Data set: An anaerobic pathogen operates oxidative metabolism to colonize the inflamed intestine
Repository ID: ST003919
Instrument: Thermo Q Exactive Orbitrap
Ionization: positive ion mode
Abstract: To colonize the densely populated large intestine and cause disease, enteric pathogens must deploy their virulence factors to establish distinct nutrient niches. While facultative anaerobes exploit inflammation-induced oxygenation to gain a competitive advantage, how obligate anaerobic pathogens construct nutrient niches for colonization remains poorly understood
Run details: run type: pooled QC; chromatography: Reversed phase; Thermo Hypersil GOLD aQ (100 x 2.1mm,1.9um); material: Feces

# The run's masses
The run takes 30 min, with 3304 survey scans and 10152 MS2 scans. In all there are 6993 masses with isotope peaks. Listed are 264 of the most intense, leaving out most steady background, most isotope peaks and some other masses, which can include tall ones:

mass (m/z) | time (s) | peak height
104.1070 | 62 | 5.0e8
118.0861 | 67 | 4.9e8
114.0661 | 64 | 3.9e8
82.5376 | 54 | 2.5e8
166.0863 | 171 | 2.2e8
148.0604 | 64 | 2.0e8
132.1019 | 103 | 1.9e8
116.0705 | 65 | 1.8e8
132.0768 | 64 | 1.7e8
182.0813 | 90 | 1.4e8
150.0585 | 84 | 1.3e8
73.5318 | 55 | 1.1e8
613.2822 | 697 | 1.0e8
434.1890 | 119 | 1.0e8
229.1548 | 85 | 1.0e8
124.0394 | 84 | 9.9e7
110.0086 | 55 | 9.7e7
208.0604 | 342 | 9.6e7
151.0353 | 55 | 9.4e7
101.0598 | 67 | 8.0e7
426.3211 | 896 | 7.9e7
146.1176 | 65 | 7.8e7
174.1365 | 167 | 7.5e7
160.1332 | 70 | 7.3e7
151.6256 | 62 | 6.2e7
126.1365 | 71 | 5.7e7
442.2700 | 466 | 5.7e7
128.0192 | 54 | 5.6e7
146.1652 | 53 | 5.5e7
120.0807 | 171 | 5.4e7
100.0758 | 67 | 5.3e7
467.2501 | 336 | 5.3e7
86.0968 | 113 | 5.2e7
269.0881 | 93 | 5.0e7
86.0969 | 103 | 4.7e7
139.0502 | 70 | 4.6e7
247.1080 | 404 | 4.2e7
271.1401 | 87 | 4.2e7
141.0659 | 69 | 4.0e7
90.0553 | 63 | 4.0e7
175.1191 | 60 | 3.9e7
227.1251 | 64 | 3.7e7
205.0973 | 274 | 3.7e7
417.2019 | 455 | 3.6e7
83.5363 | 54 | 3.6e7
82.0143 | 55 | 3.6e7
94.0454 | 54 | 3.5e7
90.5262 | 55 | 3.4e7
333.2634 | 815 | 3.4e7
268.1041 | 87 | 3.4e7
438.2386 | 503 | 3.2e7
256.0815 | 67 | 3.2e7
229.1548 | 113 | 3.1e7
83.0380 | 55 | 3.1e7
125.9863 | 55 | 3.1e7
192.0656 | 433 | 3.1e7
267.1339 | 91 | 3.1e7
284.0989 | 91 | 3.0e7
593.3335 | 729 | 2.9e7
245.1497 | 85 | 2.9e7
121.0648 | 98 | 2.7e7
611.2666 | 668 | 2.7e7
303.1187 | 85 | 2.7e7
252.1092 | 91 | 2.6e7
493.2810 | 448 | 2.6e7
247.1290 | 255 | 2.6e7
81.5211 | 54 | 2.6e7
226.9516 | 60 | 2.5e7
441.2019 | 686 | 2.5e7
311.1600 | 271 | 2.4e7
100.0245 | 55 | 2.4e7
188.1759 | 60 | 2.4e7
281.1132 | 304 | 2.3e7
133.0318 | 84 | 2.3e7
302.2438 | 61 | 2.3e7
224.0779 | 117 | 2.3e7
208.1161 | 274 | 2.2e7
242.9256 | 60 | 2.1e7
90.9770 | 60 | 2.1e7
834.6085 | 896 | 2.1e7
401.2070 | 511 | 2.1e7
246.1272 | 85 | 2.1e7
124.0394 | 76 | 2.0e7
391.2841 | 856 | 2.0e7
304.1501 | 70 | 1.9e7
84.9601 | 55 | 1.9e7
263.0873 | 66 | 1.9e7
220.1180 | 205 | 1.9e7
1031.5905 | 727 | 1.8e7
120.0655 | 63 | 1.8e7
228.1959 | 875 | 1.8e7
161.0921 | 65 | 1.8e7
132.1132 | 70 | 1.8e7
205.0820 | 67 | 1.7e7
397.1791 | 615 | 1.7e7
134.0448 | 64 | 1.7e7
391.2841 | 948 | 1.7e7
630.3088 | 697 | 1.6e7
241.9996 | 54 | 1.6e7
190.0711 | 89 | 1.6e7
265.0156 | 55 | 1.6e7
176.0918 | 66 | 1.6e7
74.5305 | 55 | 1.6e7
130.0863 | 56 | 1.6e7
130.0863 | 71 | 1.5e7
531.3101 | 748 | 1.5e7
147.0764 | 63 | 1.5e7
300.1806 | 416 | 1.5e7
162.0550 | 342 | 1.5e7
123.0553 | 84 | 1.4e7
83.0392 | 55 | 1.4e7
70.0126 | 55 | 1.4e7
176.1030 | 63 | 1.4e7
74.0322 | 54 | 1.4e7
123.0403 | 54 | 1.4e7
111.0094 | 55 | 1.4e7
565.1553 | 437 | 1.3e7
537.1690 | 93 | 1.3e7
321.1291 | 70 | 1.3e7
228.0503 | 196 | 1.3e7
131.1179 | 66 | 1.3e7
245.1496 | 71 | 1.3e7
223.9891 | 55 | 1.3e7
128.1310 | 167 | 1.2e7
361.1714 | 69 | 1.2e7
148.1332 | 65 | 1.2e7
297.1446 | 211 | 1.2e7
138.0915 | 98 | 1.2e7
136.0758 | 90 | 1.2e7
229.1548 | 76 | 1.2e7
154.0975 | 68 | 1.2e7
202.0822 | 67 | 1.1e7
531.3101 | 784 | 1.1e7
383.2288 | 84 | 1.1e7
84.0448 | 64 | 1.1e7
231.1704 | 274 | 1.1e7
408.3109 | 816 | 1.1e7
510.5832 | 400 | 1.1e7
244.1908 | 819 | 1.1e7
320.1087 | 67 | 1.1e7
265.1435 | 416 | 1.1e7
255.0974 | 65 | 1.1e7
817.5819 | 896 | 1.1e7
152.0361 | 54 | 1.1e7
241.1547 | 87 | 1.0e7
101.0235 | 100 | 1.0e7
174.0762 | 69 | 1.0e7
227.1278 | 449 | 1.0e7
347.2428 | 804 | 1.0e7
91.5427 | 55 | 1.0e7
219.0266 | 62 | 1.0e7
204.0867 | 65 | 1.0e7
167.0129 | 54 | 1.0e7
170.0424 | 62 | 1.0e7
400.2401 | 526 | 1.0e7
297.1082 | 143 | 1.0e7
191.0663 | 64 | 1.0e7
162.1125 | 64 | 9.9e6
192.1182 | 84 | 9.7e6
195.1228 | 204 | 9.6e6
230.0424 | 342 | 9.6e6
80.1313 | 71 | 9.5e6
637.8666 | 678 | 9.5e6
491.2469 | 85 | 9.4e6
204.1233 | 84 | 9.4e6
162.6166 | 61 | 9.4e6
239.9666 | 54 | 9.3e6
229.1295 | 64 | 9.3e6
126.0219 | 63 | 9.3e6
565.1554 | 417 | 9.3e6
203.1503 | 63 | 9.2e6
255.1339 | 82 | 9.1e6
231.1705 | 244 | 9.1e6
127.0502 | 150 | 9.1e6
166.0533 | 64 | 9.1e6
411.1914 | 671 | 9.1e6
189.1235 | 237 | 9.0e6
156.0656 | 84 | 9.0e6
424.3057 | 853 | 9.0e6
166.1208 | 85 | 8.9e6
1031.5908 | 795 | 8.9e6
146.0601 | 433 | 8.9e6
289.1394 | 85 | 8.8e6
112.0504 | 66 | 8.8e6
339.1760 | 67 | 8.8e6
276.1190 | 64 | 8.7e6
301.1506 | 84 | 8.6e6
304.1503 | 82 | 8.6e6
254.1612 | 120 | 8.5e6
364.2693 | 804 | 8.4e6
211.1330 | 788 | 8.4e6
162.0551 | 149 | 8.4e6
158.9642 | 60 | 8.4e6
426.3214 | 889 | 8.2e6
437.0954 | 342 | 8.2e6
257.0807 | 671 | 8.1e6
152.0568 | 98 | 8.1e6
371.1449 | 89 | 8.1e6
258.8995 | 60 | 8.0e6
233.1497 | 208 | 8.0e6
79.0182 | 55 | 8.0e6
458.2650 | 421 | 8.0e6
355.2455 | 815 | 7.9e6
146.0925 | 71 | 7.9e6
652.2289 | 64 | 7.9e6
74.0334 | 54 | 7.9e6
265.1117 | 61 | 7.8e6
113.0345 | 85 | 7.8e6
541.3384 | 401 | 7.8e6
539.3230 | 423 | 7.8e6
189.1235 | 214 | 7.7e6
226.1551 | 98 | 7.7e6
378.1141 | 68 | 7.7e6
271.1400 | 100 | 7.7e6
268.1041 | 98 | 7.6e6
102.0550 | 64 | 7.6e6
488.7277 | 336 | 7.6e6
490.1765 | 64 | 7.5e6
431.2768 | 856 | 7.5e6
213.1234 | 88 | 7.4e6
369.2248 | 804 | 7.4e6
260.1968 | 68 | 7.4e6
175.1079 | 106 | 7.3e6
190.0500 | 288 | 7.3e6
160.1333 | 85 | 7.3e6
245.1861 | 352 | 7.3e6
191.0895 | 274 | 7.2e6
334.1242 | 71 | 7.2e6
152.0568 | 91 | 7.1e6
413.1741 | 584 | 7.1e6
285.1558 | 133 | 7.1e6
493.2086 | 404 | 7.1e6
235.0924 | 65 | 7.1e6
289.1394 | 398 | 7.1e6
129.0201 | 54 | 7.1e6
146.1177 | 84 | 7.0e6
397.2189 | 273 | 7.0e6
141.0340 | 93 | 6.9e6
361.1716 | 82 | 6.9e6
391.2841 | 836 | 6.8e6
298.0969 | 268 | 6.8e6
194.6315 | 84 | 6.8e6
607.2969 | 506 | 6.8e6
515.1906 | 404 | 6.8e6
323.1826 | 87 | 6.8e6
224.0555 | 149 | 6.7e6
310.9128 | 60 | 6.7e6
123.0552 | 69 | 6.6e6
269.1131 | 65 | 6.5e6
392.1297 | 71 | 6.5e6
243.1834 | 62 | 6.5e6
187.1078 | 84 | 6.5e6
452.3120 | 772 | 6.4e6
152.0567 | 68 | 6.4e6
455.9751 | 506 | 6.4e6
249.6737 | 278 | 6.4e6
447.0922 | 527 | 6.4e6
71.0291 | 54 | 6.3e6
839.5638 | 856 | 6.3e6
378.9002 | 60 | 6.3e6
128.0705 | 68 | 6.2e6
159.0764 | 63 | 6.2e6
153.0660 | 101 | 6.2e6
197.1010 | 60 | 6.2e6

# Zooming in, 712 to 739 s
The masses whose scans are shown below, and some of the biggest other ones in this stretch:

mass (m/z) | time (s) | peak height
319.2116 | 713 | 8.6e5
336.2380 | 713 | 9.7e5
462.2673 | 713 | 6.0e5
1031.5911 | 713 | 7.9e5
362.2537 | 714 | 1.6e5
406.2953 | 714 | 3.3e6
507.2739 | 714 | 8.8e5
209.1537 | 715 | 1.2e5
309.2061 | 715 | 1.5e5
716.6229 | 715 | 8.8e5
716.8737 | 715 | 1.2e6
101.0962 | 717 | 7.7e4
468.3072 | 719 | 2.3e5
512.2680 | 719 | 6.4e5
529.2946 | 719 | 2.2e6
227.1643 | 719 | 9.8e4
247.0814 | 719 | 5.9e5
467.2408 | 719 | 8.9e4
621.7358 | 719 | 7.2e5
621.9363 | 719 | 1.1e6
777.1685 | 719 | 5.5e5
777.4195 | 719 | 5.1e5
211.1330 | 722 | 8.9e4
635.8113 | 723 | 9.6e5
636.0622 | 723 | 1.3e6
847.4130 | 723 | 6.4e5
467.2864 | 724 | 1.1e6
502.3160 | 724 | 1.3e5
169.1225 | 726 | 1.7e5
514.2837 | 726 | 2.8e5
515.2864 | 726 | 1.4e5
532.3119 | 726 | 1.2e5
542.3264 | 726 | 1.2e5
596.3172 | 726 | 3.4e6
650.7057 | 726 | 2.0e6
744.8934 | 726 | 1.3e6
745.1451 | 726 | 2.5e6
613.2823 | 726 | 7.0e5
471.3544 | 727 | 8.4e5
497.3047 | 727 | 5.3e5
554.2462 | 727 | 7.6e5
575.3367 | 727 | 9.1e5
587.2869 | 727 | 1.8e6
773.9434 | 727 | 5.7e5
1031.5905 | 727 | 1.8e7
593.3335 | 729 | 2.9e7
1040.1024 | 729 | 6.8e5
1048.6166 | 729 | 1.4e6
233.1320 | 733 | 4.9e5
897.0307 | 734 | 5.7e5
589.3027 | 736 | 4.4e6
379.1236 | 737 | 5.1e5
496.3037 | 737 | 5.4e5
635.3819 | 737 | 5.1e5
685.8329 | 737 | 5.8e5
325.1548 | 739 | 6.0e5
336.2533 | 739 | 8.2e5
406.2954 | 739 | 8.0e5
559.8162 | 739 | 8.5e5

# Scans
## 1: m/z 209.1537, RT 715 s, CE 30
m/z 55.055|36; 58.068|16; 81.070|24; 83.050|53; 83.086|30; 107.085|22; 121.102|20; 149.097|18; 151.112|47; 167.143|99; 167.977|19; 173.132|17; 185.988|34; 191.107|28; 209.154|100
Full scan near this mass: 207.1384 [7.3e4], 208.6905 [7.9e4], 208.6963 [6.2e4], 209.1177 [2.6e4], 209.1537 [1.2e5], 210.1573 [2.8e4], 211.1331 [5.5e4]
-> Composition C13H21O2+; not identified further.
Annotated peaks:
- 209.154 precursor
- 173.132 C13H17+
- 167.143 C11H19O+
- 151.112 C10H15O+
- 149.097 C10H13O+
- 121.102 C9H13+
- 107.085 C8H11+
- 83.086 C6H11+
- 83.050 C5H7O+
- 81.070 C6H9+
- 55.055 C4H7+

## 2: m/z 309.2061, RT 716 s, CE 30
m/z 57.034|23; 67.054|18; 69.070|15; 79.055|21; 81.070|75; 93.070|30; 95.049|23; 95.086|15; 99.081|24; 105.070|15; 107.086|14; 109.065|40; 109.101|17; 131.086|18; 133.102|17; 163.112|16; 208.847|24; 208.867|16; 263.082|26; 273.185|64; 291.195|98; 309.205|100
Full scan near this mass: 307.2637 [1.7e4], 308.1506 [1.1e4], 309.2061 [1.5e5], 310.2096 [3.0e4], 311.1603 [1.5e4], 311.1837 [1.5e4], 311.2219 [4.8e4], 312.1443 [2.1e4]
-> Composition C18H29O4+; not identified further.
Annotated peaks:
- 309.205 precursor
- 291.195 C18H27O3+
- 273.185 C18H25O2+
- 163.112 C11H15O+
- 133.102 C10H13+
- 131.086 C10H11+
- 109.101 C8H13+
- 109.065 C7H9O+
- 107.086 C8H11+
- 105.070 C8H9+
- 99.081 C6H11O+
- 95.086 C7H11+
- 95.049 C6H7O+
- 93.070 C7H9+
- 81.070 C6H9+
- 79.055 C6H7+
- 69.070 C5H9+
- 67.054 C5H7+
- 57.034 C3H5O+

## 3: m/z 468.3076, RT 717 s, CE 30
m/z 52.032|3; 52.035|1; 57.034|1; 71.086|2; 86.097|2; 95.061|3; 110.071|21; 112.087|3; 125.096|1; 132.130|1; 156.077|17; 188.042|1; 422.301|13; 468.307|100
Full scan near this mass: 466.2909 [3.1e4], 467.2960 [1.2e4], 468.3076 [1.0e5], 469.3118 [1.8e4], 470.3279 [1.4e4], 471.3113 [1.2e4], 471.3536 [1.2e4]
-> Likely formula C24H41N3O6 ([M+H]+, ion C24H42N3O6+).
Annotated peaks:
- 468.307 precursor
- 422.301 C23H40N3O4+
- 156.077 C6H10N3O2+
- 125.096 C8H13O+
- 112.087 C5H10N3+
- 110.071 C5H8N3+
- 95.061 C5H7N2+
- 86.097 C5H12N+
- 71.086 C5H11+
- 57.034 C3H5O+

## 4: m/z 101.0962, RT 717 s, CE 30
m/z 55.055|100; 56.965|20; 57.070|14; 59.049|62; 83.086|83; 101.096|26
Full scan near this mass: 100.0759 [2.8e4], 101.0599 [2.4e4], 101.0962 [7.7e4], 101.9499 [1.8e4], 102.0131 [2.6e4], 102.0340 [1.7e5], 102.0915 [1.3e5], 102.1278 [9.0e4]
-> Likely formula C6H12O ([M+H]+, ion C6H13O+).
Annotated peaks:
- 101.096 precursor
- 83.086 C6H11+
- 59.049 C3H7O+
- 57.070 C4H9+
- 55.055 C4H7+

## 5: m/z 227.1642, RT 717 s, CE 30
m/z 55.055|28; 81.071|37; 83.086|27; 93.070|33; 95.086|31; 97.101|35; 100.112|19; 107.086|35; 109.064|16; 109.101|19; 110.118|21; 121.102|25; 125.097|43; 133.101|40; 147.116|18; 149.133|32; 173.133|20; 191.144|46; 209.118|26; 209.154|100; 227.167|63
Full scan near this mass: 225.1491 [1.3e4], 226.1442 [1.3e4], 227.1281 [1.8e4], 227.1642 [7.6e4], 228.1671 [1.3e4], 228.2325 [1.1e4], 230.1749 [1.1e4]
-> Likely formula C13H22O3 ([M+H]+, ion C13H23O3+).
Annotated peaks:
- 209.154 C13H21O2+
- 191.144 C13H19O+
- 173.133 C13H17+
- 149.133 C11H17+
- 147.116 C11H15+
- 133.101 C10H13+
- 125.097 C8H13O+
- 121.102 C9H13+
- 109.101 C8H13+
- 109.064 C7H9O+
- 107.086 C8H11+
- 97.101 C7H13+
- 95.086 C7H11+
- 93.070 C7H9+
- 83.086 C6H11+
- 81.071 C6H9+
- 55.055 C4H7+

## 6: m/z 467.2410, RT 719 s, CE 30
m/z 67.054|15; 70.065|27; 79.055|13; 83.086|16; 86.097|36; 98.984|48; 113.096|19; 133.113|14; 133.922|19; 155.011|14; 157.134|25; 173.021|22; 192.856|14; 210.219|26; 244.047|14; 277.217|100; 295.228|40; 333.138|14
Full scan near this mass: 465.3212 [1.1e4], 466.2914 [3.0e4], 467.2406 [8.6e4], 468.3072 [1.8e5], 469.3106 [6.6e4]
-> Fragments with one fitting formula: 157.134 C8H17N2O+, 113.096 C7H13O+, 79.055 C6H7+, 70.065 C4H8N+, 67.054 C5H7+. Formula: undetermined. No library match.

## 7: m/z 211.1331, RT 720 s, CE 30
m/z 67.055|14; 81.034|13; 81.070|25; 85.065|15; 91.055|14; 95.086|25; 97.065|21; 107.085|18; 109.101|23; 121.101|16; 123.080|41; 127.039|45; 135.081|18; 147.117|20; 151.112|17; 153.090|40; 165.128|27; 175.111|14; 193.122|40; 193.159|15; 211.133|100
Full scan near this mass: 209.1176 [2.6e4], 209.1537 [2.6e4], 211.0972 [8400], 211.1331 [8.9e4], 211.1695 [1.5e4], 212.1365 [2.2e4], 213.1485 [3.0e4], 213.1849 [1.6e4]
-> Likely formula C12H18O3 ([M+H]+, ion C12H19O3+).
Annotated peaks:
- 211.133 precursor
- 193.122 C12H17O2+
- 175.111 C12H15O+
- 165.128 C11H17O+
- 153.090 C9H13O2+
- 151.112 C10H15O+
- 147.117 C11H15+
- 135.081 C9H11O+
- 127.039 C6H7O3+
- 123.080 C8H11O+
- 121.101 C9H13+
- 109.101 C8H13+
- 107.085 C8H11+
- 97.065 C6H9O+
- 95.086 C7H11+
- 91.055 C7H7+
- 85.065 C5H9O+
- 81.070 C6H9+
- 81.034 C5H5O+
- 67.055 C5H7+
Ranked candidates for C12H18O3 [M+H]+:
- 0.15 3-[(E)-oct-1-enyl]oxolane-2,5-dione, CCCCCCC=CC1CC(=O)OC1=O
- 0.85 other

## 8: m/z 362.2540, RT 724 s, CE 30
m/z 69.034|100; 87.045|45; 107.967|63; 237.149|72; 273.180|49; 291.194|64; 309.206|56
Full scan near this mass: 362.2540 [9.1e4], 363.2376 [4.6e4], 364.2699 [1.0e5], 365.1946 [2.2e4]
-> Ion formula probably C18H36NO6+.

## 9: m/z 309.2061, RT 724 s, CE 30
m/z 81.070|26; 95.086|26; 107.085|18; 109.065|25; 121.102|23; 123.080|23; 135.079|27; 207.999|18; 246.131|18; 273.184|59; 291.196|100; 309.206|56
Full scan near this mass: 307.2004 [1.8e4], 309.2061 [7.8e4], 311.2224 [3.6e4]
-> Elutes with scan 8, whose fragments include this mass, so it may be a piece formed before the scan. Without that clue: Composition C18H29O4+; not identified further.
Annotated peaks:
- 309.206 precursor
- 291.196 C18H27O3+
- 273.184 C18H25O2+
- 123.080 C8H11O+
- 121.102 C9H13+
- 109.065 C7H9O+
- 107.085 C8H11+
- 95.086 C7H11+
- 81.070 C6H9+

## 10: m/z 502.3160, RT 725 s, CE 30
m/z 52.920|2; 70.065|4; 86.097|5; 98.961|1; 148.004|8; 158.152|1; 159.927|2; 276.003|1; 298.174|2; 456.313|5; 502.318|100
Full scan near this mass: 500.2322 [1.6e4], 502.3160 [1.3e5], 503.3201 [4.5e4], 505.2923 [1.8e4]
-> Ion formula probably C29H44NO6+.
Annotated peaks:
- 502.318 precursor
- 86.097 C5H12N+
- 70.065 C4H8N+

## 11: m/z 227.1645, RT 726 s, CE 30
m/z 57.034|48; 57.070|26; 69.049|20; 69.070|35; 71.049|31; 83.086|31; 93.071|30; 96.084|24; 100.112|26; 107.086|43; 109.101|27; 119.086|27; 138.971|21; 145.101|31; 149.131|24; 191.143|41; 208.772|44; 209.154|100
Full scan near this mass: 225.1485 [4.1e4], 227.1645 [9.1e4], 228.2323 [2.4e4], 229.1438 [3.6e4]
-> Likely formula C13H22O3 ([M+H]+, ion C13H23O3+).
Annotated peaks:
- 209.154 C13H21O2+
- 191.143 C13H19O+
- 145.101 C11H13+
- 119.086 C9H11+
- 109.101 C8H13+
- 107.086 C8H11+
- 93.071 C7H9+
- 83.086 C6H11+
- 71.049 C4H7O+
- 69.070 C5H9+
- 57.070 C4H9+
- 57.034 C3H5O+

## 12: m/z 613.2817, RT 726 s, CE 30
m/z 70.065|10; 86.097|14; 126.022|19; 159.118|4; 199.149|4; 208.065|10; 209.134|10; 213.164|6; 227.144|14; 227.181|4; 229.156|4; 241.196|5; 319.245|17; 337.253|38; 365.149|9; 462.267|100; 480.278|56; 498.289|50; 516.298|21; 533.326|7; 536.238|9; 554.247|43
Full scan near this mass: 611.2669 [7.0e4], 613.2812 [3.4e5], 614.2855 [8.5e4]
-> Composition C26H49N2O10S2+; not identified further.

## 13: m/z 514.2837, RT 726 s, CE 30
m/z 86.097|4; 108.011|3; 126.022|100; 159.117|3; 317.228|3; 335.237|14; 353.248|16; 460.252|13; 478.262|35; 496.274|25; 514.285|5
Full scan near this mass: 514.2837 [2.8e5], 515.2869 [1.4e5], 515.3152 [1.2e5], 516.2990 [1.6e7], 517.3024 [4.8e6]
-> Composition C26H44NO7S+; not identified further.
Annotated peaks:
- 514.285 precursor
- 496.274 C26H42NO6S+
- 478.262 C26H40NO5S+
- 460.252 C26H38NO4S+
- 353.248 C24H33O2+
- 335.237 C24H31O+
- 126.022 C2H8NO3S+

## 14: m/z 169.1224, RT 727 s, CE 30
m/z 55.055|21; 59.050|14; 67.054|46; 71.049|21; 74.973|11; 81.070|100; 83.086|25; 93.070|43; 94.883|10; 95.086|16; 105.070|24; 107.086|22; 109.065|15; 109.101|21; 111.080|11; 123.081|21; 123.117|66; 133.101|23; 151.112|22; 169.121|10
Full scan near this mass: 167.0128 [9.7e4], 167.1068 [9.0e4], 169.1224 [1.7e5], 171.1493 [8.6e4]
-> Composition C10H17O2+; not identified further.
Annotated peaks:
- 169.121 precursor
- 151.112 C10H15O+
- 133.101 C10H13+
- 123.117 C9H15+
- 123.081 C8H11O+
- 111.080 C7H11O+
- 109.101 C8H13+
- 109.065 C7H9O+
- 107.086 C8H11+
- 105.070 C8H9+
- 95.086 C7H11+
- 93.070 C7H9+
- 83.086 C6H11+
- 81.070 C6H9+
- 71.049 C4H7O+
- 67.054 C5H7+
- 59.050 C3H7O+
- 55.055 C4H7+

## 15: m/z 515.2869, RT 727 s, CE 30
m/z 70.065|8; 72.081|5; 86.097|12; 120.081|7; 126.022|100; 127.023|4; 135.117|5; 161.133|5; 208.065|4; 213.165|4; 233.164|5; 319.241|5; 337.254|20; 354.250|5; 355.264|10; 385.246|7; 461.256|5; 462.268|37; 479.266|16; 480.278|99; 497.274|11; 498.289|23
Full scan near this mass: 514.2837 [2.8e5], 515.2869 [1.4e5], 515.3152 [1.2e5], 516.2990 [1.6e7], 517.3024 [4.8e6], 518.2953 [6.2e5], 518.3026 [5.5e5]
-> Ion formula probably C26H44NO7S+. The selected precursor is its M+1 isotope peak.

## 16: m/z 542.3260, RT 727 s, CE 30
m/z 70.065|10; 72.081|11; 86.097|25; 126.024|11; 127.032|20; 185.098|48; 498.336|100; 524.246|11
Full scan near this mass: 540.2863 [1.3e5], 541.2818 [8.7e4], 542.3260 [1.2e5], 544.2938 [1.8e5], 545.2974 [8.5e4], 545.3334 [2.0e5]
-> Mass differences fit CO2 to 498.336. Fragments with one fitting formula: 86.097 C5H12N+, 72.081 C4H10N+. Formula: undetermined. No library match.

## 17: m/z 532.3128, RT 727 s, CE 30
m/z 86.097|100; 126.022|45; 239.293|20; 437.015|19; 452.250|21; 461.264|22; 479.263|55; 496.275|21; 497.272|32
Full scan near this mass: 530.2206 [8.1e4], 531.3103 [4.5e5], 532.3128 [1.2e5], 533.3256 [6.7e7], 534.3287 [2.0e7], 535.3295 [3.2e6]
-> Composition C26H47N2O7S+; not identified further. The selected precursor is its M+1 isotope peak.

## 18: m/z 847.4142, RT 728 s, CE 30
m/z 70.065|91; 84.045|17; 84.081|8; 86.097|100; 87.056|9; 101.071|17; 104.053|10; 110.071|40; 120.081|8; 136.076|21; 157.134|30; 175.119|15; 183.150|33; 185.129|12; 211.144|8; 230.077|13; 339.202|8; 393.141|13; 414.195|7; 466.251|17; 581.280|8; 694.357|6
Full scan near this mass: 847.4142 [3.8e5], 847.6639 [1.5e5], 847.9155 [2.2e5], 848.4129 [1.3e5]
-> Fragments with one fitting formula: 157.134 C8H17N2O+, 136.076 C8H10NO+, 120.081 C8H10N+, 110.071 C5H8N3+, 101.071 C4H9N2O+, 87.056 C3H7N2O+, 86.097 C5H12N+, 84.081 C5H10N+, 84.045 C4H6NO+, 70.065 C4H8N+. Formula: undetermined. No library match.

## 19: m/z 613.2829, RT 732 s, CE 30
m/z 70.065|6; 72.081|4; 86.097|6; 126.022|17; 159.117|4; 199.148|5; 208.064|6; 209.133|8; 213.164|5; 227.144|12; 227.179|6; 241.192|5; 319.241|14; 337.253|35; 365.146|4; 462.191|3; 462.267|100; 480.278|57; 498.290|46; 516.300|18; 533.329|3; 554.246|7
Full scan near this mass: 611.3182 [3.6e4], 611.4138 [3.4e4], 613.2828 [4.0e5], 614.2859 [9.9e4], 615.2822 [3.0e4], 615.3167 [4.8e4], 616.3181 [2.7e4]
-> Composition C26H49N2O10S2+; not identified further.

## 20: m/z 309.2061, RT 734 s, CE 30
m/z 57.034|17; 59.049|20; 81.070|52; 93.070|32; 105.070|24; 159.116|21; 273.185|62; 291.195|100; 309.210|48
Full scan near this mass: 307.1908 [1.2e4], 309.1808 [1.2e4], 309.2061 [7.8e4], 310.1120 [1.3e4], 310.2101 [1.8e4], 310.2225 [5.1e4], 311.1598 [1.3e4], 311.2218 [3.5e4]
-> Comes out with scan 8, whose fragments include this mass, so it may be a piece broken off in the ion source. Going by this scan only: Composition C18H29O4+; not identified further.
Annotated peaks:
- 309.210 precursor
- 291.195 C18H27O3+
- 273.185 C18H25O2+
- 159.116 C12H15+
- 105.070 C8H9+
- 93.070 C7H9+
- 81.070 C6H9+
- 59.049 C3H7O+
- 57.034 C3H5O+

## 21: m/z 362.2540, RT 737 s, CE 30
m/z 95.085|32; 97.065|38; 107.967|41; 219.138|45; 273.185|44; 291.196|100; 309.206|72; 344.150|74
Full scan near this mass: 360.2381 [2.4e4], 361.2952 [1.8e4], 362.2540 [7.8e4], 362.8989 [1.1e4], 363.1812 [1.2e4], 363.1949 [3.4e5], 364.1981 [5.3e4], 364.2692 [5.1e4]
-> Likely formula C18H32O6 ([M+NH4]+, ion C18H36NO6+).
Annotated peaks:
- 309.206 C18H29O4+
- 291.196 C18H27O3+
- 273.185 C18H25O2+
- 97.065 C6H9O+
- 95.085 C7H11+
Ranked candidates for C18H32O6 [M+NH4]+:
- 0.11 delta14-10-PhytoF, CCC(O)C=CC1OC(C(O)CCCCCCCC(=O)O)CC1O
- 0.08 delta10-13-PhytoF, CCC1OC(C(O)C=CC(O)CCCCCCCC(=O)O)CC1O
- 0.07 delta14-9-PhytoF, CCC(O)C=CC(O)C1CC(O)C(CCCCCCCC(=O)O)O1
- 0.04 FA 18:2+4O, CCC(O)C1CC(O)C(C=CC(O)CCCCCCCC(=O)O)O1
- 0.70 other

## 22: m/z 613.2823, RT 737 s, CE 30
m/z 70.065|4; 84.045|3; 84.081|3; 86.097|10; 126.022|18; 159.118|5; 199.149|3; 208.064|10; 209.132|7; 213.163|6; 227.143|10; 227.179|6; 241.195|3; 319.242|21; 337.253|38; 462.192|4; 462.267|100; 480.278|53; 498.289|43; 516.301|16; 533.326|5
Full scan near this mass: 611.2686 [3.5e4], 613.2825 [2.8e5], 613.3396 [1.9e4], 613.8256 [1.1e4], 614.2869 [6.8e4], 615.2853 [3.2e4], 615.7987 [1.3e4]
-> Composition C26H49N2O10S2+; not identified further.

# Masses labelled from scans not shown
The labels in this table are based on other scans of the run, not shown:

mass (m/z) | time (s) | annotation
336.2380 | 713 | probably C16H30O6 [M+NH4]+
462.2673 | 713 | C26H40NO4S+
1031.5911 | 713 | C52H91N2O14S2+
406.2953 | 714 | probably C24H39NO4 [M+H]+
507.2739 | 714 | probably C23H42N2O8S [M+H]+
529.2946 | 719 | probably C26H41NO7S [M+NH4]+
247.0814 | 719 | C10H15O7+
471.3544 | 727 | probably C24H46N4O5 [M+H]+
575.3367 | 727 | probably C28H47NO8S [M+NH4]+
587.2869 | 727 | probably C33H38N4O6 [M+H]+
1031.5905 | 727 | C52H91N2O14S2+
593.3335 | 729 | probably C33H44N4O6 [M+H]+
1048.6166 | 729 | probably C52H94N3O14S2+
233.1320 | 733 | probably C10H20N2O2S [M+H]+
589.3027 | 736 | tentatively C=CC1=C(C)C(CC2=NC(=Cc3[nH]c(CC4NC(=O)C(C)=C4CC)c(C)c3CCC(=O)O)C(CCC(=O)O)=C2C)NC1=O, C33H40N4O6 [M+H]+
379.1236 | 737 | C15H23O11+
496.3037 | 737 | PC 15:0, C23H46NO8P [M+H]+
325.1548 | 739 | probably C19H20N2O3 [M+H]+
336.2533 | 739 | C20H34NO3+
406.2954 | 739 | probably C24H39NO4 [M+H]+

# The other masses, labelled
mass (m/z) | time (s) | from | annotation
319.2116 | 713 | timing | probably [M+H]+ of the molecule that gives 336.2380 (C16H30O6)
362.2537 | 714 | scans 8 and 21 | probably C18H32O6 [M+NH4]+
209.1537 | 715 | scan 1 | C13H21O2+
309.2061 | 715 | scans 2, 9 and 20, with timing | C18H29O4+, probably an in-source fragment of the molecule that gives 362.2537 (C18H32O6)
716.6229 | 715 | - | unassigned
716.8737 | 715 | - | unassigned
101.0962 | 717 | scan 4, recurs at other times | probably C6H12O [M+H]+ (perhaps background, or a peak's tail)
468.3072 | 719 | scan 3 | probably C24H41N3O6 [M+H]+
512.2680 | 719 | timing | probably [M+H]+ of the molecule that gives 529.2946 (C26H41NO7S)
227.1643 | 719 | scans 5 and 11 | probably C13H22O3 [M+H]+
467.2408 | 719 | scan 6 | unassigned
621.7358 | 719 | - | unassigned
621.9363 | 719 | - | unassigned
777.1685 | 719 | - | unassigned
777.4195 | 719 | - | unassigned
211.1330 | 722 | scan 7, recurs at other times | probably C12H18O3 [M+H]+ (perhaps background, or a peak's tail)
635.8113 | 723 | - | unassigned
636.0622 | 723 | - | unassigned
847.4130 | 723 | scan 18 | unassigned
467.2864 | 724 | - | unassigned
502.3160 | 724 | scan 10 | tentatively C29H44NO6+
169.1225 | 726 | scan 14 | C10H17O2+
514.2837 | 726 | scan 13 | C26H44NO7S+
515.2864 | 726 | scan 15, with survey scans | probably an isotope peak of 514.2837
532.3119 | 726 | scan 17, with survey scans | probably an isotope peak of 531.3102
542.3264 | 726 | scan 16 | unassigned
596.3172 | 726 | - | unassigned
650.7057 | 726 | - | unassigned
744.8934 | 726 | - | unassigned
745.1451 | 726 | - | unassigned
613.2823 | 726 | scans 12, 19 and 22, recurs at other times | probably C26H49N2O10S2+ (perhaps background, or a peak's tail)
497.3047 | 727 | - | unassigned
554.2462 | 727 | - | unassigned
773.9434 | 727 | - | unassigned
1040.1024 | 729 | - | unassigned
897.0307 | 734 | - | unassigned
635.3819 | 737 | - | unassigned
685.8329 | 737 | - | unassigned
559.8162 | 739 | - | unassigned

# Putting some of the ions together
- At 713 s, 2 masses probably come from one molecule, C16H30O6: 336.2380 [M+NH4]+ and 319.2116 [M+H]+.
- At 714 s, 2 masses probably come from one molecule, C18H32O6: 362.2537 [M+NH4]+ and 309.2061 fragment.
- At 719 s, 2 masses probably come from one molecule, C26H41NO7S: 529.2946 [M+NH4]+ and 512.2680 [M+H]+.